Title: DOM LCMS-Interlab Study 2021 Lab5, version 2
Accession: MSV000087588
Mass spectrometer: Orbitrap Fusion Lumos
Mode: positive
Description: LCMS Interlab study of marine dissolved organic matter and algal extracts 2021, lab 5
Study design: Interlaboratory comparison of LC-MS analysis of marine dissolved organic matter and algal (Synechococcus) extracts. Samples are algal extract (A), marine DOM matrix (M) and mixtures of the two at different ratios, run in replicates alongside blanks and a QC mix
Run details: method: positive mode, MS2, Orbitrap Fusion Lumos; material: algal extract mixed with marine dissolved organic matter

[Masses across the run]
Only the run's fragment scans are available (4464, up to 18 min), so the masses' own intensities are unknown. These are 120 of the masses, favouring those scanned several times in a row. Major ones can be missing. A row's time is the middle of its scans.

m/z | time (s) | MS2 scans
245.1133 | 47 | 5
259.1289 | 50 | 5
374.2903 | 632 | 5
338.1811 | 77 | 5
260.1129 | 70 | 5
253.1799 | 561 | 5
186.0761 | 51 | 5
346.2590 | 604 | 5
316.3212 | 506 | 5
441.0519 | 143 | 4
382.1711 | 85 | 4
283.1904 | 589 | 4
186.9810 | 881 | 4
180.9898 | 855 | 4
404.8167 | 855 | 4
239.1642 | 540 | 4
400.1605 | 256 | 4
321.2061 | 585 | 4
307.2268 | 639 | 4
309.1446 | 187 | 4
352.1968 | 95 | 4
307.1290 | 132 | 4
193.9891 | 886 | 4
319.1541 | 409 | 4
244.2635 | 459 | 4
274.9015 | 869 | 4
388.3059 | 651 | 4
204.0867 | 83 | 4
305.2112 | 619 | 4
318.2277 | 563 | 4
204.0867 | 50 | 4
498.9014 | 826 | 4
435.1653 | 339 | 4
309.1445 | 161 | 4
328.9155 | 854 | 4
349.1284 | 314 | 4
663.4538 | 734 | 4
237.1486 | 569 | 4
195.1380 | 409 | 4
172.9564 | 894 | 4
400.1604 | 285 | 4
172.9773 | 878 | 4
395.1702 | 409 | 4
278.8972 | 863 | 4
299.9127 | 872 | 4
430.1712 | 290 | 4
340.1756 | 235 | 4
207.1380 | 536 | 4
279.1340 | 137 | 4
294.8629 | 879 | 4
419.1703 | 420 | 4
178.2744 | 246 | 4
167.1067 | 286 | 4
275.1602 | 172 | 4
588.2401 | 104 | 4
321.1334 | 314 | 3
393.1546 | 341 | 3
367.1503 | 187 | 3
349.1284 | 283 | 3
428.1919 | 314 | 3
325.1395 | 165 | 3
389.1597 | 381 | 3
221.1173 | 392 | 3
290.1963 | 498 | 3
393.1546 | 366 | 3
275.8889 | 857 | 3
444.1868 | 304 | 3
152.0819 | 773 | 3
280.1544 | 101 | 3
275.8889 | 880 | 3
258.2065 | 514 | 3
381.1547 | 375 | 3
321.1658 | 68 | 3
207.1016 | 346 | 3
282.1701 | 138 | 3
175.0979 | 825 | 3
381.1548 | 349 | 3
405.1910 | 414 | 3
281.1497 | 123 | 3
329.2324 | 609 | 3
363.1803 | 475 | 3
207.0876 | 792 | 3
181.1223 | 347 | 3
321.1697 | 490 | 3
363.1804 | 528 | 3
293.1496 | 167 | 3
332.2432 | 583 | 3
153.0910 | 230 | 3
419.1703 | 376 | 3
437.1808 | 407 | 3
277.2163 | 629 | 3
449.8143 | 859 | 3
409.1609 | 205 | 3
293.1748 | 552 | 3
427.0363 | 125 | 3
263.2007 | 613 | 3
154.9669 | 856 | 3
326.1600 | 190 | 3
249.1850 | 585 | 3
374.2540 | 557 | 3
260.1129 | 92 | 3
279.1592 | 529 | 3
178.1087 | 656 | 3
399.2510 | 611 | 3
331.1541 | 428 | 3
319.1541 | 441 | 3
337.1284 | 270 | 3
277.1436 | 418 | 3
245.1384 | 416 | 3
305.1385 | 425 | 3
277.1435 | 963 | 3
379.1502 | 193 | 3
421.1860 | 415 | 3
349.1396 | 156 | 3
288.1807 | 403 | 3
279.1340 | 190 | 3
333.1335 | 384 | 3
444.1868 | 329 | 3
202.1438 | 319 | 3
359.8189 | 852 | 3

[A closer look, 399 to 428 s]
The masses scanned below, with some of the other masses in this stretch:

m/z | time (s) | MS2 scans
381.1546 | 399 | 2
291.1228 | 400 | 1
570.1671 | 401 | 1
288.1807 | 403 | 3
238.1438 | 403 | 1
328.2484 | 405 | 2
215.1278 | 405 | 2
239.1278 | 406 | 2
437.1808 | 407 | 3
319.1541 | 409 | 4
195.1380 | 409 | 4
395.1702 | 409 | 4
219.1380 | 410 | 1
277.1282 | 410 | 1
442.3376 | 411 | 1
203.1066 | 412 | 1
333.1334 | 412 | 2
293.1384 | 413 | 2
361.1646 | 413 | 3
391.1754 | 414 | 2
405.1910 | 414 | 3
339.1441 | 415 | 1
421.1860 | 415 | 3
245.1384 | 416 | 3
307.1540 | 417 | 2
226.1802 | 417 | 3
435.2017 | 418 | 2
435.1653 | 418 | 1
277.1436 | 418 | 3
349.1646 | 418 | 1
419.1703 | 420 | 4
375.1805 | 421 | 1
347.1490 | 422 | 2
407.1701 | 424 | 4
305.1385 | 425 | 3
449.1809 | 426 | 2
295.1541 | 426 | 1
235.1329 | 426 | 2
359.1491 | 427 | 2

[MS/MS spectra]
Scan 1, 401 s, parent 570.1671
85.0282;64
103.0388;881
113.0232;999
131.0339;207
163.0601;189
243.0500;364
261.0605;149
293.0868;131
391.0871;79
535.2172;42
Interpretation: C21H32NO17+; most likely C21H28O17 as [M+NH4]+. No structure assigned. (p = 0.91). Class: Carboxylic acids and derivatives.
Peak formulas, by exact mass:
- 85.0282: C4H5O2+
- 103.0388: C4H7O3+
- 113.0232: C5H5O3+
- 131.0339: C5H7O4+
- 163.0601: C6H11O5+
- 243.0500: C10H11O7+
- 261.0605: C10H13O8+
- 293.0868: C11H17O9+
- 391.0871: C15H19O12+ (C6H13NO5 lost)

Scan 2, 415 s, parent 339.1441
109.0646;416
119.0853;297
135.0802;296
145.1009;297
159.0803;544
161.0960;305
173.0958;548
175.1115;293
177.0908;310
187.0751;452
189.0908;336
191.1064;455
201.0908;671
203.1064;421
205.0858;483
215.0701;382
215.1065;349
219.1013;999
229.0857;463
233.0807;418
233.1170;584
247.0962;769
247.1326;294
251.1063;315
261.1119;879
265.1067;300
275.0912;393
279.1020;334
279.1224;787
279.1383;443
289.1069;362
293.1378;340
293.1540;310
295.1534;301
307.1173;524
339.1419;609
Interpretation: C17H23O7+; most likely C17H22O7 as [M+H]+. No structure assigned. (p = 0.94).
Peak formulas, by exact mass:
- 109.0646: C7H9O+
- 119.0853: C9H11+
- 135.0802: C9H11O+
- 145.1009: C11H13+ (C6H10O7 lost)
- 159.0803: C11H11O+ (C6H12O6 lost)
- 161.0960: C11H13O+ (C6H10O6 lost)
- 173.0958: C12H13O+ (C5H10O6 lost)
- 175.1115: C12H15O+ (C5H8O6 lost)
- 177.0908: C11H13O2+ (C6H10O5 lost)
- 187.0751: C12H11O2+ (C5H12O5 lost)
- 189.0908: C12H13O2+ (C5H10O5 lost)
- 191.1064: C12H15O2+ (C5H8O5 lost)
- 201.0908: C13H13O2+ (C4H10O5 lost)
- 203.1064: C13H15O2+ (C4H8O5 lost)
- 205.0858: C12H13O3+ (C5H10O4 lost)
- 215.1065: C14H15O2+ (C3H8O5 lost)
- 219.1013: C13H15O3+ (C4H8O4 lost)
- 229.0857: C14H13O3+
- 233.0807: C13H13O4+ (C4H10O3 lost)
- 233.1170: C14H17O3+ (C3H6O4 lost)
- 247.0962: C14H15O4+ (C3H8O3 lost)
- 247.1326: C15H19O3+ (C2H4O4 lost)
- 261.1119: C15H17O4+ (C2H6O3 lost)
- 265.1067: C14H17O5+ (C3H6O2 lost)
- 275.0912: C15H15O5+
- 279.1224: C15H19O5+ (C2H4O2 lost)
- 289.1069: C16H17O5+
- 293.1378: C16H21O5+ (CH2O2 lost)
- 295.1534: C16H23O5+ (CO2 lost)
- 307.1173: C16H19O6+ (CH4O lost)
- 339.1419: C17H23O7+ precursor

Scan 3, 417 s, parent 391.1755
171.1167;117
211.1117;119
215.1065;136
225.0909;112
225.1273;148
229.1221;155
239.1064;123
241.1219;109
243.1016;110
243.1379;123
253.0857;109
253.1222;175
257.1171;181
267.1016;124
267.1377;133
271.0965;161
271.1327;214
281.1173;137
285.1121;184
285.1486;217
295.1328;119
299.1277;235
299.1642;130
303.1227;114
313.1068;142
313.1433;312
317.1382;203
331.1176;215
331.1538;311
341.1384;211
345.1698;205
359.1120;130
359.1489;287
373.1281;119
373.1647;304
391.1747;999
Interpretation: Ion formula C21H27O7+; adduct and structure open. (p = 1.00).
Peak formulas, by exact mass:
- 171.1167: C13H15+
- 211.1117: C15H15O+ (C6H12O6 lost)
- 215.1065: C14H15O2+ (C7H12O5 lost)
- 225.0909: C15H13O2+ (C6H14O5 lost)
- 225.1273: C16H17O+ (C5H10O6 lost)
- 229.1221: C15H17O2+ (C6H10O5 lost)
- 239.1064: C16H15O2+ (C5H12O5 lost)
- 241.1219: C16H17O2+ (C5H10O5 lost)
- 243.1016: C15H15O3+ (C6H12O4 lost)
- 243.1379: C16H19O2+ (C5H8O5 lost)
- 253.1222: C17H17O2+ (C4H10O5 lost)
- 257.1171: C16H17O3+ (C5H10O4 lost)
- 267.1377: C18H19O2+ (C3H8O5 lost)
- 271.0965: C16H15O4+ (C5H12O3 lost)
- 271.1327: C17H19O3+ (C4H8O4 lost)
- 281.1173: C18H17O3+
- 285.1121: C17H17O4+ (C4H10O3 lost)
- 285.1486: C18H21O3+ (C3H6O4 lost)
- 295.1328: C19H19O3+
- 299.1277: C18H19O4+ (C3H8O3 lost)
- 299.1642: C19H23O3+ (C2H4O4 lost)
- 303.1227: C17H19O5+ (C4H8O2 lost)
- 313.1068: C18H17O5+
- 313.1433: C19H21O4+ (C2H6O3 lost)
- 317.1382: C18H21O5+ (C3H6O2 lost)
- 331.1176: C18H19O6+ (C3H8O lost)
- 331.1538: C19H23O5+ (C2H4O2 lost)
- 341.1384: C20H21O5+
- 345.1698: C20H25O5+ (CH2O2 lost)
- 359.1489: C20H23O6+ (CH4O lost)
- 373.1647: C21H25O6+ (H2O lost)
- 391.1747: C21H27O7+ precursor

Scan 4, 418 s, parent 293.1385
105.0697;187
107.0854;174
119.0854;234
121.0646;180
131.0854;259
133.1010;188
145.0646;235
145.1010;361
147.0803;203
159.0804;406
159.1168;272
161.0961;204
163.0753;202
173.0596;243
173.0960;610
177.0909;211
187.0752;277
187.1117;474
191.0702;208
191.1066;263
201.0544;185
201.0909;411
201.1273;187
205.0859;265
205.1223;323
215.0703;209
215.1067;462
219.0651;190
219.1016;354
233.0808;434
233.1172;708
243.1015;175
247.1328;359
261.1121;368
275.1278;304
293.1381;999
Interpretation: Ion formula C16H21O5+; adduct and structure open. (p = 1.00).
Peak formulas, by exact mass:
- 105.0697: C8H9+ (C8H12O5 lost)
- 107.0854: C8H11+ (C8H10O5 lost)
- 119.0854: C9H11+ (C7H10O5 lost)
- 121.0646: C8H9O+ (C8H12O4 lost)
- 131.0854: C10H11+ (C6H10O5 lost)
- 133.1010: C10H13+ (C6H8O5 lost)
- 145.0646: C10H9O+ (C6H12O4 lost)
- 145.1010: C11H13+ (C5H8O5 lost)
- 147.0803: C10H11O+ (C6H10O4 lost)
- 159.0804: C11H11O+ (C5H10O4 lost)
- 159.1168: C12H15+ (C4H6O5 lost)
- 161.0961: C11H13O+ (C5H8O4 lost)
- 163.0753: C10H11O2+ (C6H10O3 lost)
- 173.0596: C11H9O2+ (C5H12O3 lost)
- 173.0960: C12H13O+ (C4H8O4 lost)
- 177.0909: C11H13O2+ (C5H8O3 lost)
- 187.0752: C12H11O2+ (C4H10O3 lost)
- 187.1117: C13H15O+ (C3H6O4 lost)
- 191.0702: C11H11O3+ (C5H10O2 lost)
- 191.1066: C12H15O2+ (C4H6O3 lost)
- 201.0909: C13H13O2+ (C3H8O3 lost)
- 201.1273: C14H17O+ (C2H4O4 lost)
- 205.0859: C12H13O3+ (C4H8O2 lost)
- 205.1223: C13H17O2+ (C3H4O3 lost)
- 215.0703: C13H11O3+
- 215.1067: C14H15O2+ (C2H6O3 lost)
- 219.0651: C12H11O4+ (C4H10O lost)
- 219.1016: C13H15O3+ (C3H6O2 lost)
- 233.0808: C13H13O4+ (C3H8O lost)
- 233.1172: C14H17O3+ (C2H4O2 lost)
- 243.1015: C15H15O3+
- 247.1328: C15H19O3+ (CH2O2 lost)
- 261.1121: C15H17O4+ (CH4O lost)
- 275.1278: C16H19O4+ (H2O lost)
- 293.1381: C16H21O5+ precursor

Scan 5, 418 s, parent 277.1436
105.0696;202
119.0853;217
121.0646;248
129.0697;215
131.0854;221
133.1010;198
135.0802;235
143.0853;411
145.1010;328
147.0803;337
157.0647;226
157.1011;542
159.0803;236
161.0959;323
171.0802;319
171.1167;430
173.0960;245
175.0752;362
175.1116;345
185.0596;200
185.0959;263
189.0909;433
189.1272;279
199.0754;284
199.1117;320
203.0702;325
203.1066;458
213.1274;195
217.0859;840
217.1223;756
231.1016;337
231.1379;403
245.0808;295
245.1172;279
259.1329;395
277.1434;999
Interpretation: Ion formula C16H21O4+; adduct and structure open. (p = 1.00).
Peak formulas, by exact mass:
- 105.0696: C8H9+ (C8H12O4 lost)
- 119.0853: C9H11+ (C7H10O4 lost)
- 121.0646: C8H9O+ (C8H12O3 lost)
- 129.0697: C10H9+ (C6H12O4 lost)
- 131.0854: C10H11+ (C6H10O4 lost)
- 133.1010: C10H13+ (C6H8O4 lost)
- 135.0802: C9H11O+ (C7H10O3 lost)
- 143.0853: C11H11+ (C5H10O4 lost)
- 145.1010: C11H13+ (C5H8O4 lost)
- 147.0803: C10H11O+ (C6H10O3 lost)
- 157.0647: C11H9O+ (C5H12O3 lost)
- 157.1011: C12H13+ (C4H8O4 lost)
- 159.0803: C11H11O+ (C5H10O3 lost)
- 161.0959: C11H13O+ (C5H8O3 lost)
- 171.0802: C12H11O+ (C4H10O3 lost)
- 171.1167: C13H15+ (C3H6O4 lost)
- 173.0960: C12H13O+ (C4H8O3 lost)
- 175.0752: C11H11O2+ (C5H10O2 lost)
- 175.1116: C12H15O+ (C4H6O3 lost)
- 185.0959: C13H13O+ (C3H8O3 lost)
- 189.0909: C12H13O2+ (C4H8O2 lost)
- 189.1272: C13H17O+ (C3H4O3 lost)
- 199.0754: C13H11O2+
- 199.1117: C14H15O+ (C2H6O3 lost)
- 203.0702: C12H11O3+ (C4H10O lost)
- 203.1066: C13H15O2+ (C3H6O2 lost)
- 213.1274: C15H17O+ (CH2O2 + H2O lost)
- 217.0859: C13H13O3+ (C3H8O lost)
- 217.1223: C14H17O2+ (C2H4O2 lost)
- 231.1016: C14H15O3+ (C2H6O lost)
- 231.1379: C15H19O2+ (CH2O2 lost)
- 245.1172: C15H17O3+ (CH4O lost)
- 259.1329: C16H19O3+ (H2O lost)
- 277.1434: C16H21O4+ precursor

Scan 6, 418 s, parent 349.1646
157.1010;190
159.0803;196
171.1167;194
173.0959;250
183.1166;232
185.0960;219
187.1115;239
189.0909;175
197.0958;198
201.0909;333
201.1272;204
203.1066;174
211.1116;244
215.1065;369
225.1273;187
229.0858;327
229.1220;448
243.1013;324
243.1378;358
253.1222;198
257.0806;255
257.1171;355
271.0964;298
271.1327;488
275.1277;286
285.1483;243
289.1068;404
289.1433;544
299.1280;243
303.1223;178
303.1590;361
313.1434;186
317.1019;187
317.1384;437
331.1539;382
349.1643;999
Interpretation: Ion formula C19H25O6+; adduct and structure open. (p = 1.00).
Peak formulas, by exact mass:
- 157.1010: C12H13+ (C7H12O6 lost)
- 159.0803: C11H11O+ (C8H14O5 lost)
- 171.1167: C13H15+ (C6H10O6 lost)
- 173.0959: C12H13O+ (C7H12O5 lost)
- 183.1166: C14H15+ (C5H10O6 lost)
- 185.0960: C13H13O+ (C6H12O5 lost)
- 187.1115: C13H15O+ (C6H10O5 lost)
- 189.0909: C12H13O2+ (C7H12O4 lost)
- 197.0958: C14H13O+ (C5H12O5 lost)
- 201.0909: C13H13O2+ (C6H12O4 lost)
- 201.1272: C14H17O+ (C5H8O5 lost)
- 203.1066: C13H15O2+ (C6H10O4 lost)
- 211.1116: C15H15O+ (C4H10O5 lost)
- 215.1065: C14H15O2+ (C5H10O4 lost)
- 225.1273: C16H17O+ (C3H8O5 lost)
- 229.0858: C14H13O3+ (C5H12O3 lost)
- 229.1220: C15H17O2+ (C4H8O4 lost)
- 243.1013: C15H15O3+ (C4H10O3 lost)
- 243.1378: C16H19O2+ (C3H6O4 lost)
- 253.1222: C17H17O2+
- 257.1171: C16H17O3+ (C3H8O3 lost)
- 271.0964: C16H15O4+
- 271.1327: C17H19O3+ (C2H6O3 lost)
- 275.1277: C16H19O4+ (C3H6O2 lost)
- 285.1483: C18H21O3+ (CH2O2 + H2O lost)
- 289.1068: C16H17O5+ (C3H8O lost)
- 289.1433: C17H21O4+ (C2H4O2 lost)
- 299.1280: C18H19O4+
- 303.1223: C17H19O5+ (C2H6O lost)
- 303.1590: C18H23O4+ (CH2O2 lost)
- 313.1434: C19H21O4+ (2 H2O lost)
- 317.1384: C18H21O5+ (CH4O lost)
- 331.1539: C19H23O5+ (H2O lost)
- 349.1643: C19H25O6+ precursor

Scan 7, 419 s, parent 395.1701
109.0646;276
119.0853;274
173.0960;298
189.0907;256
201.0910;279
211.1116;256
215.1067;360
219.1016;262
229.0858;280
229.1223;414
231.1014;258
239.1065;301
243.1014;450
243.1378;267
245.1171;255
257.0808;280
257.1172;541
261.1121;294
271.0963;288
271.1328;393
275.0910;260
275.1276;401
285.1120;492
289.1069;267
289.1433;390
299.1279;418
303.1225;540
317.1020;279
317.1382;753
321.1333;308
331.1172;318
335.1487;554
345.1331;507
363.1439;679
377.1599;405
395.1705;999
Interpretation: C20H27O8+; most likely C20H26O8 as [M+H]+. No structure assigned. (p = 0.97).
Peak formulas, by exact mass:
- 109.0646: C7H9O+
- 119.0853: C9H11+
- 173.0960: C12H13O+
- 189.0907: C12H13O2+
- 201.0910: C13H13O2+ (C7H14O6 lost)
- 211.1116: C15H15O+ (C5H12O7 lost)
- 215.1067: C14H15O2+ (C6H12O6 lost)
- 219.1016: C13H15O3+ (C7H12O5 lost)
- 229.0858: C14H13O3+ (C6H14O5 lost)
- 229.1223: C15H17O2+ (C5H10O6 lost)
- 231.1014: C14H15O3+ (C6H12O5 lost)
- 243.1014: C15H15O3+ (C5H12O5 lost)
- 243.1378: C16H19O2+ (C4H8O6 lost)
- 245.1171: C15H17O3+ (C5H10O5 lost)
- 257.1172: C16H17O3+ (C4H10O5 lost)
- 261.1121: C15H17O4+ (C5H10O4 lost)
- 271.1328: C17H19O3+ (C3H8O5 lost)
- 275.0910: C15H15O5+ (C5H12O3 lost)
- 275.1276: C16H19O4+ (C4H8O4 lost)
- 285.1120: C17H17O4+
- 289.1069: C16H17O5+ (C4H10O3 lost)
- 289.1433: C17H21O4+ (C3H6O4 lost)
- 299.1279: C18H19O4+
- 303.1225: C17H19O5+ (C3H8O3 lost)
- 317.1020: C17H17O6+
- 317.1382: C18H21O5+ (C2H6O3 lost)
- 321.1333: C17H21O6+ (C3H6O2 lost)
- 331.1172: C18H19O6+
- 335.1487: C18H23O6+ (C2H4O2 lost)
- 345.1331: C19H21O6+
- 363.1439: C19H23O7+ (CH4O lost)
- 377.1599: C20H25O7+ (H2O lost)
- 395.1705: C20H27O8+ precursor

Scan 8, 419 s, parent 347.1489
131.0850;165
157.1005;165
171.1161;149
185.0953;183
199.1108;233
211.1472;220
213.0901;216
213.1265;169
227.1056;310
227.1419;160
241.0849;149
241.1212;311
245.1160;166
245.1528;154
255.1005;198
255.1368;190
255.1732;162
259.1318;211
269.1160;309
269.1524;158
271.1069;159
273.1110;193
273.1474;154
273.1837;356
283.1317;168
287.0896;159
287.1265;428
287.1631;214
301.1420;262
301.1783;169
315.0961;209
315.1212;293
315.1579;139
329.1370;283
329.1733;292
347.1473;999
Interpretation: Ion formula C19H23O6+; adduct and structure open. (p = 0.99).
Peak formulas, by exact mass:
- 131.0850: C10H11+
- 157.1005: C12H13+ (C7H10O6 lost)
- 171.1161: C13H15+ (C6H8O6 lost)
- 185.0953: C13H13O+ (C6H10O5 lost)
- 199.1108: C14H15O+ (C5H8O5 lost)
- 211.1472: C16H19+ (C3H4O6 lost)
- 213.0901: C14H13O2+ (C5H10O4 lost)
- 213.1265: C15H17O+ (C4H6O5 lost)
- 227.1056: C15H15O2+ (C4H8O4 lost)
- 227.1419: C16H19O+ (C3H4O5 lost)
- 241.0849: C15H13O3+ (C4H10O3 lost)
- 241.1212: C16H17O2+ (C3H6O4 lost)
- 245.1160: C15H17O3+ (C4H6O3 lost)
- 245.1528: C16H21O2+ (C3H2O4 lost)
- 255.1005: C16H15O3+ (C3H8O3 lost)
- 255.1368: C17H19O2+ (C2H4O4 lost)
- 259.1318: C16H19O3+ (C3H4O3 lost)
- 269.1160: C17H17O3+ (C2H6O3 lost)
- 269.1524: C18H21O2+ (CH2O4 lost)
- 273.1110: C16H17O4+ (C3H6O2 lost)
- 273.1474: C17H21O3+ (C2H2O3 lost)
- 283.1317: C18H19O3+ (CH2O2 + H2O lost)
- 287.1265: C17H19O4+ (C2H4O2 lost)
- 301.1420: C18H21O4+ (CH2O2 lost)
- 329.1370: C19H21O5+ (H2O lost)
- 347.1473: C19H23O6+ precursor

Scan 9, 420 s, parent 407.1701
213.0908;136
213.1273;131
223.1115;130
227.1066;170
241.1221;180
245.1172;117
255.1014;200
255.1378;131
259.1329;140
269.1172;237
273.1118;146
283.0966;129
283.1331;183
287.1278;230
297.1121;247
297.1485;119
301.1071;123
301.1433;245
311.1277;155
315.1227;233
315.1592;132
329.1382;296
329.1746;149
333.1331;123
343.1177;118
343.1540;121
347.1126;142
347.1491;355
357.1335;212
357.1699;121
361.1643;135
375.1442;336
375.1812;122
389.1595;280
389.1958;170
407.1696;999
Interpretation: C21H27O8+; most likely C21H26O8 as [M+H]+. No structure assigned. (p = 0.84).
Peak formulas, by exact mass:
- 213.0908: C14H13O2+ (C7H14O6 lost)
- 213.1273: C15H17O+ (C6H10O7 lost)
- 223.1115: C16H15O+ (C5H12O7 lost)
- 227.1066: C15H15O2+ (C6H12O6 lost)
- 241.1221: C16H17O2+ (C5H10O6 lost)
- 245.1172: C15H17O3+ (C6H10O5 lost)
- 255.1014: C16H15O3+ (C5H12O5 lost)
- 255.1378: C17H19O2+ (C4H8O6 lost)
- 259.1329: C16H19O3+ (C5H8O5 lost)
- 269.1172: C17H17O3+ (C4H10O5 lost)
- 273.1118: C16H17O4+ (C5H10O4 lost)
- 283.1331: C18H19O3+ (C3H8O5 lost)
- 287.1278: C17H19O4+ (C4H8O4 lost)
- 297.1121: C18H17O4+
- 297.1485: C19H21O3+ (C2H6O5 lost)
- 301.1071: C17H17O5+ (C4H10O3 lost)
- 301.1433: C18H21O4+ (C3H6O4 lost)
- 311.1277: C19H19O4+
- 315.1227: C18H19O5+ (C3H8O3 lost)
- 315.1592: C19H23O4+ (C2H4O4 lost)
- 329.1382: C19H21O5+ (C2H6O3 lost)
- 329.1746: C20H25O4+ (CH2O4 lost)
- 333.1331: C18H21O6+ (C3H6O2 lost)
- 343.1177: C19H19O6+
- 343.1540: C20H23O5+ (CH2O2 + H2O lost)
- 347.1126: C18H19O7+ (C3H8O lost)
- 347.1491: C19H23O6+ (C2H4O2 lost)
- 357.1335: C20H21O6+
- 361.1643: C20H25O6+ (CH2O2 lost)
- 375.1442: C20H23O7+ (CH4O lost)
- 389.1595: C21H25O7+ (H2O lost)
- 407.1696: C21H27O8+ precursor

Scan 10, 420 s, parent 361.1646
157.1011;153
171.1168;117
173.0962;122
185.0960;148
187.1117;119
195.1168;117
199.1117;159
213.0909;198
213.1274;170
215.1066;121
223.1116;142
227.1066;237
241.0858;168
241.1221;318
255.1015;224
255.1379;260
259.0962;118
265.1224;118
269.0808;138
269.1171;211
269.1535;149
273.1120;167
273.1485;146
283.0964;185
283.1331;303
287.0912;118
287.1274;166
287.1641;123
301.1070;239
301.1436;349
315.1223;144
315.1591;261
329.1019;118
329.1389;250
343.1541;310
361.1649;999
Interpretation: Ion formula C20H25O6+; adduct and structure open. Possibly formed in the source. (p = 1.00).
Peak formulas, by exact mass:
- 157.1011: C12H13+
- 171.1168: C13H15+ (C7H10O6 lost)
- 173.0962: C12H13O+ (C8H12O5 lost)
- 185.0960: C13H13O+ (C7H12O5 lost)
- 187.1117: C13H15O+ (C7H10O5 lost)
- 195.1168: C15H15+ (C5H10O6 lost)
- 199.1117: C14H15O+ (C6H10O5 lost)
- 213.0909: C14H13O2+ (C6H12O4 lost)
- 213.1274: C15H17O+ (C5H8O5 lost)
- 215.1066: C14H15O2+ (C6H10O4 lost)
- 223.1116: C16H15O+ (C4H10O5 lost)
- 227.1066: C15H15O2+ (C5H10O4 lost)
- 241.0858: C15H13O3+ (C5H12O3 lost)
- 241.1221: C16H17O2+ (C4H8O4 lost)
- 255.1015: C16H15O3+ (C4H10O3 lost)
- 255.1379: C17H19O2+ (C3H6O4 lost)
- 259.0962: C15H15O4+ (C5H10O2 lost)
- 265.1224: C18H17O2+
- 269.1171: C17H17O3+ (C3H8O3 lost)
- 269.1535: C18H21O2+ (C2H4O4 lost)
- 273.1120: C16H17O4+ (C4H8O2 lost)
- 273.1485: C17H21O3+ (C3H4O3 lost)
- 283.0964: C17H15O4+
- 283.1331: C18H19O3+ (C2H6O3 lost)
- 287.0912: C16H15O5+ (C4H10O lost)
- 287.1274: C17H19O4+ (C3H6O2 lost)
- 287.1641: C18H23O3+ (C2H2O3 lost)
- 301.1070: C17H17O5+ (C3H8O lost)
- 301.1436: C18H21O4+ (C2H4O2 lost)
- 315.1223: C18H19O5+ (C2H6O lost)
- 315.1591: C19H23O4+ (CH2O2 lost)
- 343.1541: C20H23O5+ (H2O lost)
- 361.1649: C20H25O6+ precursor

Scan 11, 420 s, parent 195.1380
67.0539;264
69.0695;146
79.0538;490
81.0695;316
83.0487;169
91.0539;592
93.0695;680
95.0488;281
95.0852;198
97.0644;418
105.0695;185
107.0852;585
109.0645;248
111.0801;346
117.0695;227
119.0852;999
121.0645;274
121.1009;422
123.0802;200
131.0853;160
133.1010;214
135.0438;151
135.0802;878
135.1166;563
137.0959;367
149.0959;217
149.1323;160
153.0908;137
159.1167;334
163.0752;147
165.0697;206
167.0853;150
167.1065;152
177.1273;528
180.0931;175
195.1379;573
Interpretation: Ion formula C12H19O2+; adduct and structure open. (p = 1.00).
Peak formulas, by exact mass:
- 67.0539: C5H7+ (C7H12O2 lost)
- 69.0695: C5H9+ (C7H10O2 lost)
- 79.0538: C6H7+ (C6H12O2 lost)
- 81.0695: C6H9+ (C6H10O2 lost)
- 83.0487: C5H7O+ (C7H12O lost)
- 91.0539: C7H7+ (C5H12O2 lost)
- 93.0695: C7H9+ (C5H10O2 lost)
- 95.0488: C6H7O+ (C6H12O lost)
- 95.0852: C7H11+ (C5H8O2 lost)
- 97.0644: C6H9O+ (C6H10O lost)
- 105.0695: C8H9+ (C4H10O2 lost)
- 107.0852: C8H11+ (C4H8O2 lost)
- 109.0645: C7H9O+ (C5H10O lost)
- 111.0801: C7H11O+ (C5H8O lost)
- 117.0695: C9H9+
- 119.0852: C9H11+ (C3H8O2 lost)
- 121.0645: C8H9O+ (C4H10O lost)
- 121.1009: C9H13+ (C3H6O2 lost)
- 123.0802: C8H11O+ (C4H8O lost)
- 131.0853: C10H11+
- 133.1010: C10H13+ (C2H6O2 lost)
- 135.0802: C9H11O+ (C3H8O lost)
- 135.1166: C10H15+ (C2H4O2 lost)
- 137.0959: C9H13O+ (C3H6O lost)
- 149.0959: C10H13O+ (C2H6O lost)
- 149.1323: C11H17+ (CH2O2 lost)
- 153.0908: C9H13O2+ (C3H6 lost)
- 159.1167: C12H15+ (2 H2O lost)
- 167.1065: C10H15O2+ (C2H4 lost)
- 177.1273: C12H17O+ (H2O lost)
- 195.1379: C12H19O2+ precursor

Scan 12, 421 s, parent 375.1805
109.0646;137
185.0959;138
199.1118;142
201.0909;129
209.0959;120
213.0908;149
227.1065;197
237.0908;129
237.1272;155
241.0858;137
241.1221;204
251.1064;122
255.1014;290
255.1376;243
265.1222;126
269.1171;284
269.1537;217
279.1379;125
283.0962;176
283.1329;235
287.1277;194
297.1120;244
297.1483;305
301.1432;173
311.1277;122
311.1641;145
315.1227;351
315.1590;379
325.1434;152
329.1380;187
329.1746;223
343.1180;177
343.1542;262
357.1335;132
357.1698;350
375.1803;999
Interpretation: Ion formula C21H27O6+; adduct and structure open. (p = 1.00).
Peak formulas, by exact mass:
- 109.0646: C7H9O+
- 185.0959: C13H13O+ (C8H14O5 lost)
- 199.1118: C14H15O+ (C7H12O5 lost)
- 201.0909: C13H13O2+ (C8H14O4 lost)
- 209.0959: C15H13O+ (C6H14O5 lost)
- 213.0908: C14H13O2+ (C7H14O4 lost)
- 227.1065: C15H15O2+ (C6H12O4 lost)
- 237.1272: C17H17O+ (C4H10O5 lost)
- 241.0858: C15H13O3+ (C6H14O3 lost)
- 241.1221: C16H17O2+ (C5H10O4 lost)
- 255.1014: C16H15O3+ (C5H12O3 lost)
- 255.1376: C17H19O2+ (C4H8O4 lost)
- 265.1222: C18H17O2+
- 269.1171: C17H17O3+ (C4H10O3 lost)
- 269.1537: C18H21O2+ (C3H6O4 lost)
- 279.1379: C19H19O2+
- 283.1329: C18H19O3+ (C3H8O3 lost)
- 287.1277: C17H19O4+ (C4H8O2 lost)
- 297.1120: C18H17O4+
- 297.1483: C19H21O3+ (C2H6O3 lost)
- 301.1432: C18H21O4+ (C3H6O2 lost)
- 311.1277: C19H19O4+
- 311.1641: C20H23O3+ (CH2O2 + H2O lost)
- 315.1227: C18H19O5+ (C3H8O lost)
- 315.1590: C19H23O4+ (C2H4O2 lost)
- 325.1434: C20H21O4+
- 329.1380: C19H21O5+ (C2H6O lost)
- 329.1746: C20H25O4+ (CH2O2 lost)
- 343.1542: C20H23O5+ (CH4O lost)
- 357.1698: C21H25O5+ (H2O lost)
- 375.1803: C21H27O6+ precursor

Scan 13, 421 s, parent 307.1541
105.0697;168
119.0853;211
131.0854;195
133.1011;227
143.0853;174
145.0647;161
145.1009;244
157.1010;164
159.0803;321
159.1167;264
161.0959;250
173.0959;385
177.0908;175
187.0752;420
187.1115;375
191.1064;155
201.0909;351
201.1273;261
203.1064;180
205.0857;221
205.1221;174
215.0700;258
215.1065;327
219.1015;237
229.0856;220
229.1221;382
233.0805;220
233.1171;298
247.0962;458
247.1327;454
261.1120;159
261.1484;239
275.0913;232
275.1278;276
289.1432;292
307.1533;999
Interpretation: Ion formula C17H23O5+; adduct and structure open. (p = 1.00).
Peak formulas, by exact mass:
- 105.0697: C8H9+
- 119.0853: C9H11+ (C8H12O5 lost)
- 131.0854: C10H11+ (C7H12O5 lost)
- 133.1011: C10H13+ (C7H10O5 lost)
- 143.0853: C11H11+ (C6H12O5 lost)
- 145.0647: C10H9O+ (C7H14O4 lost)
- 145.1009: C11H13+ (C6H10O5 lost)
- 157.1010: C12H13+ (C5H10O5 lost)
- 159.0803: C11H11O+ (C6H12O4 lost)
- 159.1167: C12H15+ (C5H8O5 lost)
- 161.0959: C11H13O+ (C6H10O4 lost)
- 173.0959: C12H13O+ (C5H10O4 lost)
- 177.0908: C11H13O2+ (C6H10O3 lost)
- 187.0752: C12H11O2+ (C5H12O3 lost)
- 187.1115: C13H15O+ (C4H8O4 lost)
- 191.1064: C12H15O2+ (C5H8O3 lost)
- 201.0909: C13H13O2+ (C4H10O3 lost)
- 201.1273: C14H17O+ (C3H6O4 lost)
- 203.1064: C13H15O2+ (C4H8O3 lost)
- 205.0857: C12H13O3+ (C5H10O2 lost)
- 205.1221: C13H17O2+ (C4H6O3 lost)
- 215.1065: C14H15O2+ (C3H8O3 lost)
- 219.1015: C13H15O3+ (C4H8O2 lost)
- 229.0856: C14H13O3+
- 229.1221: C15H17O2+ (C2H6O3 lost)
- 233.0805: C13H13O4+ (C4H10O lost)
- 233.1171: C14H17O3+ (C3H6O2 lost)
- 247.0962: C14H15O4+ (C3H8O lost)
- 247.1327: C15H19O3+ (C2H4O2 lost)
- 261.1120: C15H17O4+ (C2H6O lost)
- 261.1484: C16H21O3+ (CH2O2 lost)
- 275.1278: C16H19O4+ (CH4O lost)
- 289.1432: C17H21O4+ (H2O lost)
- 307.1533: C17H23O5+ precursor

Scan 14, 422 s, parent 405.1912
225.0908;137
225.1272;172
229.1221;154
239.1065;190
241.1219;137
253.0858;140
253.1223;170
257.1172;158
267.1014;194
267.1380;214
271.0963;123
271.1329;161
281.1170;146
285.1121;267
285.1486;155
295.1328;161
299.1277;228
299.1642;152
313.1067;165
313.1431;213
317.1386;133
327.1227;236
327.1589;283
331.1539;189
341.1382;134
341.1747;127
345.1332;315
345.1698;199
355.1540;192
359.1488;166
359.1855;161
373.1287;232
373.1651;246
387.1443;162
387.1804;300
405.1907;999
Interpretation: C22H29O7+; most likely C22H28O7 as [M+H]+. No structure assigned. (p = 0.89).
Peak formulas, by exact mass:
- 225.0908: C15H13O2+ (C7H16O5 lost)
- 225.1272: C16H17O+ (C6H12O6 lost)
- 229.1221: C15H17O2+ (C7H12O5 lost)
- 239.1065: C16H15O2+ (C6H14O5 lost)
- 241.1219: C16H17O2+ (C6H12O5 lost)
- 253.1223: C17H17O2+ (C5H12O5 lost)
- 257.1172: C16H17O3+ (C6H12O4 lost)
- 267.1380: C18H19O2+ (C4H10O5 lost)
- 271.0963: C16H15O4+ (C6H14O3 lost)
- 271.1329: C17H19O3+ (C5H10O4 lost)
- 285.1121: C17H17O4+ (C5H12O3 lost)
- 285.1486: C18H21O3+ (C4H8O4 lost)
- 295.1328: C19H19O3+
- 299.1277: C18H19O4+ (C4H10O3 lost)
- 299.1642: C19H23O3+ (C3H6O4 lost)
- 313.1431: C19H21O4+ (C3H8O3 lost)
- 317.1386: C18H21O5+ (C4H8O2 lost)
- 327.1227: C19H19O5+
- 327.1589: C20H23O4+ (C2H6O3 lost)
- 331.1539: C19H23O5+ (C3H6O2 lost)
- 341.1382: C20H21O5+
- 341.1747: C21H25O4+ (CH2O2 + H2O lost)
- 345.1332: C19H21O6+ (C3H8O lost)
- 345.1698: C20H25O5+ (C2H4O2 lost)
- 355.1540: C21H23O5+
- 359.1488: C20H23O6+ (C2H6O lost)
- 359.1855: C21H27O5+ (CH2O2 lost)
- 373.1651: C21H25O6+ (CH4O lost)
- 387.1804: C22H27O6+ (H2O lost)
- 405.1907: C22H29O7+ precursor

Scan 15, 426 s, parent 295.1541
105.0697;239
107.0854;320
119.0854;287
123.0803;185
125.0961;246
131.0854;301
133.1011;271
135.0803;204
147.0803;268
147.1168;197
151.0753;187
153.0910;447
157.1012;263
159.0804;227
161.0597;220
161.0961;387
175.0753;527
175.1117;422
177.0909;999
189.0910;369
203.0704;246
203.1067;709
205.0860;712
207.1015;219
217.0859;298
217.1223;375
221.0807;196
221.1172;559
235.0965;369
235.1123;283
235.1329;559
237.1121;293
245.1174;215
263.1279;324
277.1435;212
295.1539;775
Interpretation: Ion formula C16H23O5+; adduct and structure open. (p = 0.99).
Peak formulas, by exact mass:
- 105.0697: C8H9+ (C8H14O5 lost)
- 107.0854: C8H11+ (C8H12O5 lost)
- 119.0854: C9H11+ (C7H12O5 lost)
- 123.0803: C8H11O+ (C8H12O4 lost)
- 125.0961: C8H13O+ (C8H10O4 lost)
- 131.0854: C10H11+ (C6H12O5 lost)
- 133.1011: C10H13+ (C6H10O5 lost)
- 135.0803: C9H11O+ (C7H12O4 lost)
- 147.0803: C10H11O+ (C6H12O4 lost)
- 147.1168: C11H15+ (C5H8O5 lost)
- 151.0753: C9H11O2+ (C7H12O3 lost)
- 153.0910: C9H13O2+ (C7H10O3 lost)
- 157.1012: C12H13+ (C4H10O5 lost)
- 159.0804: C11H11O+ (C5H12O4 lost)
- 161.0597: C10H9O2+ (C6H14O3 lost)
- 161.0961: C11H13O+ (C5H10O4 lost)
- 175.0753: C11H11O2+ (C5H12O3 lost)
- 175.1117: C12H15O+ (C4H8O4 lost)
- 177.0909: C11H13O2+ (C5H10O3 lost)
- 189.0910: C12H13O2+ (C4H10O3 lost)
- 203.1067: C13H15O2+ (C3H8O3 lost)
- 205.0860: C12H13O3+ (C4H10O2 lost)
- 207.1015: C12H15O3+ (C4H8O2 lost)
- 217.0859: C13H13O3+
- 217.1223: C14H17O2+ (C2H6O3 lost)
- 221.0807: C12H13O4+ (C4H10O lost)
- 221.1172: C13H17O3+ (C3H6O2 lost)
- 235.0965: C13H15O4+ (C3H8O lost)
- 235.1329: C14H19O3+ (C2H4O2 lost)
- 237.1121: C13H17O4+ (C3H6O lost)
- 245.1174: C15H17O3+
- 263.1279: C15H19O4+ (CH4O lost)
- 277.1435: C16H21O4+ (H2O lost)
- 295.1539: C16H23O5+ precursor

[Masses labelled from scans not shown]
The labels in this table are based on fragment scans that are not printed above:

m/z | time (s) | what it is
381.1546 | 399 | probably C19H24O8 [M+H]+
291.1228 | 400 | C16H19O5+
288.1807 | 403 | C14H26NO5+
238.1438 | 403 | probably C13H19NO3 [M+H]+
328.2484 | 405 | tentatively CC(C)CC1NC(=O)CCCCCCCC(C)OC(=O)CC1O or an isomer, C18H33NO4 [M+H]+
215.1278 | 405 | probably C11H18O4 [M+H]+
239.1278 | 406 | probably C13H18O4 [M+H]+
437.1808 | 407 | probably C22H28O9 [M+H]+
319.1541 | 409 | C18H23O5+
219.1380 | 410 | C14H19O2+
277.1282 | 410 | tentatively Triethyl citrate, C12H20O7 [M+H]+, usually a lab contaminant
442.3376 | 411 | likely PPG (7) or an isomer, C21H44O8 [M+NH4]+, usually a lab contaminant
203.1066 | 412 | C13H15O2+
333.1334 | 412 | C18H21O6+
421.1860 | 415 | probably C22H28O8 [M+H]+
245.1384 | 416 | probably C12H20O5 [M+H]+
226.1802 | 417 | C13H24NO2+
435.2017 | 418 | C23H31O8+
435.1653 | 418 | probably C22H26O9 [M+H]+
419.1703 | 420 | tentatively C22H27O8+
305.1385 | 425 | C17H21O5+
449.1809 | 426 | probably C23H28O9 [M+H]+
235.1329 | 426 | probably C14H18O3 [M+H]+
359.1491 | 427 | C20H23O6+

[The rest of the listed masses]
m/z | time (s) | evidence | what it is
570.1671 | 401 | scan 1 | probably C21H28O17 [M+NH4]+
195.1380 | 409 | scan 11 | C12H19O2+
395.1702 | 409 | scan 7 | probably C20H26O8 [M+H]+
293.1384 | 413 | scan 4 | C16H21O5+
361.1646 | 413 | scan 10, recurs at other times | C20H25O6+ (perhaps background, or a peak's tail)
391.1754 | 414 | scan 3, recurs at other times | C21H27O7+ (perhaps background, or a peak's tail)
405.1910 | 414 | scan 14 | probably C22H28O7 [M+H]+
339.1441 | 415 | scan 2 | probably C17H22O7 [M+H]+
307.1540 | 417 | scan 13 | C17H23O5+
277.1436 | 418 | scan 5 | C16H21O4+
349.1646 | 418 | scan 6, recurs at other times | C19H25O6+ (perhaps background, or a peak's tail)
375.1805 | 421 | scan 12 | C21H27O6+
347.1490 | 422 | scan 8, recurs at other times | C19H23O6+ (perhaps background, or a peak's tail)
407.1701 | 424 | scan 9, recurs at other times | probably C21H26O8 [M+H]+ (perhaps background, or a peak's tail)
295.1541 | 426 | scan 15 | C16H23O5+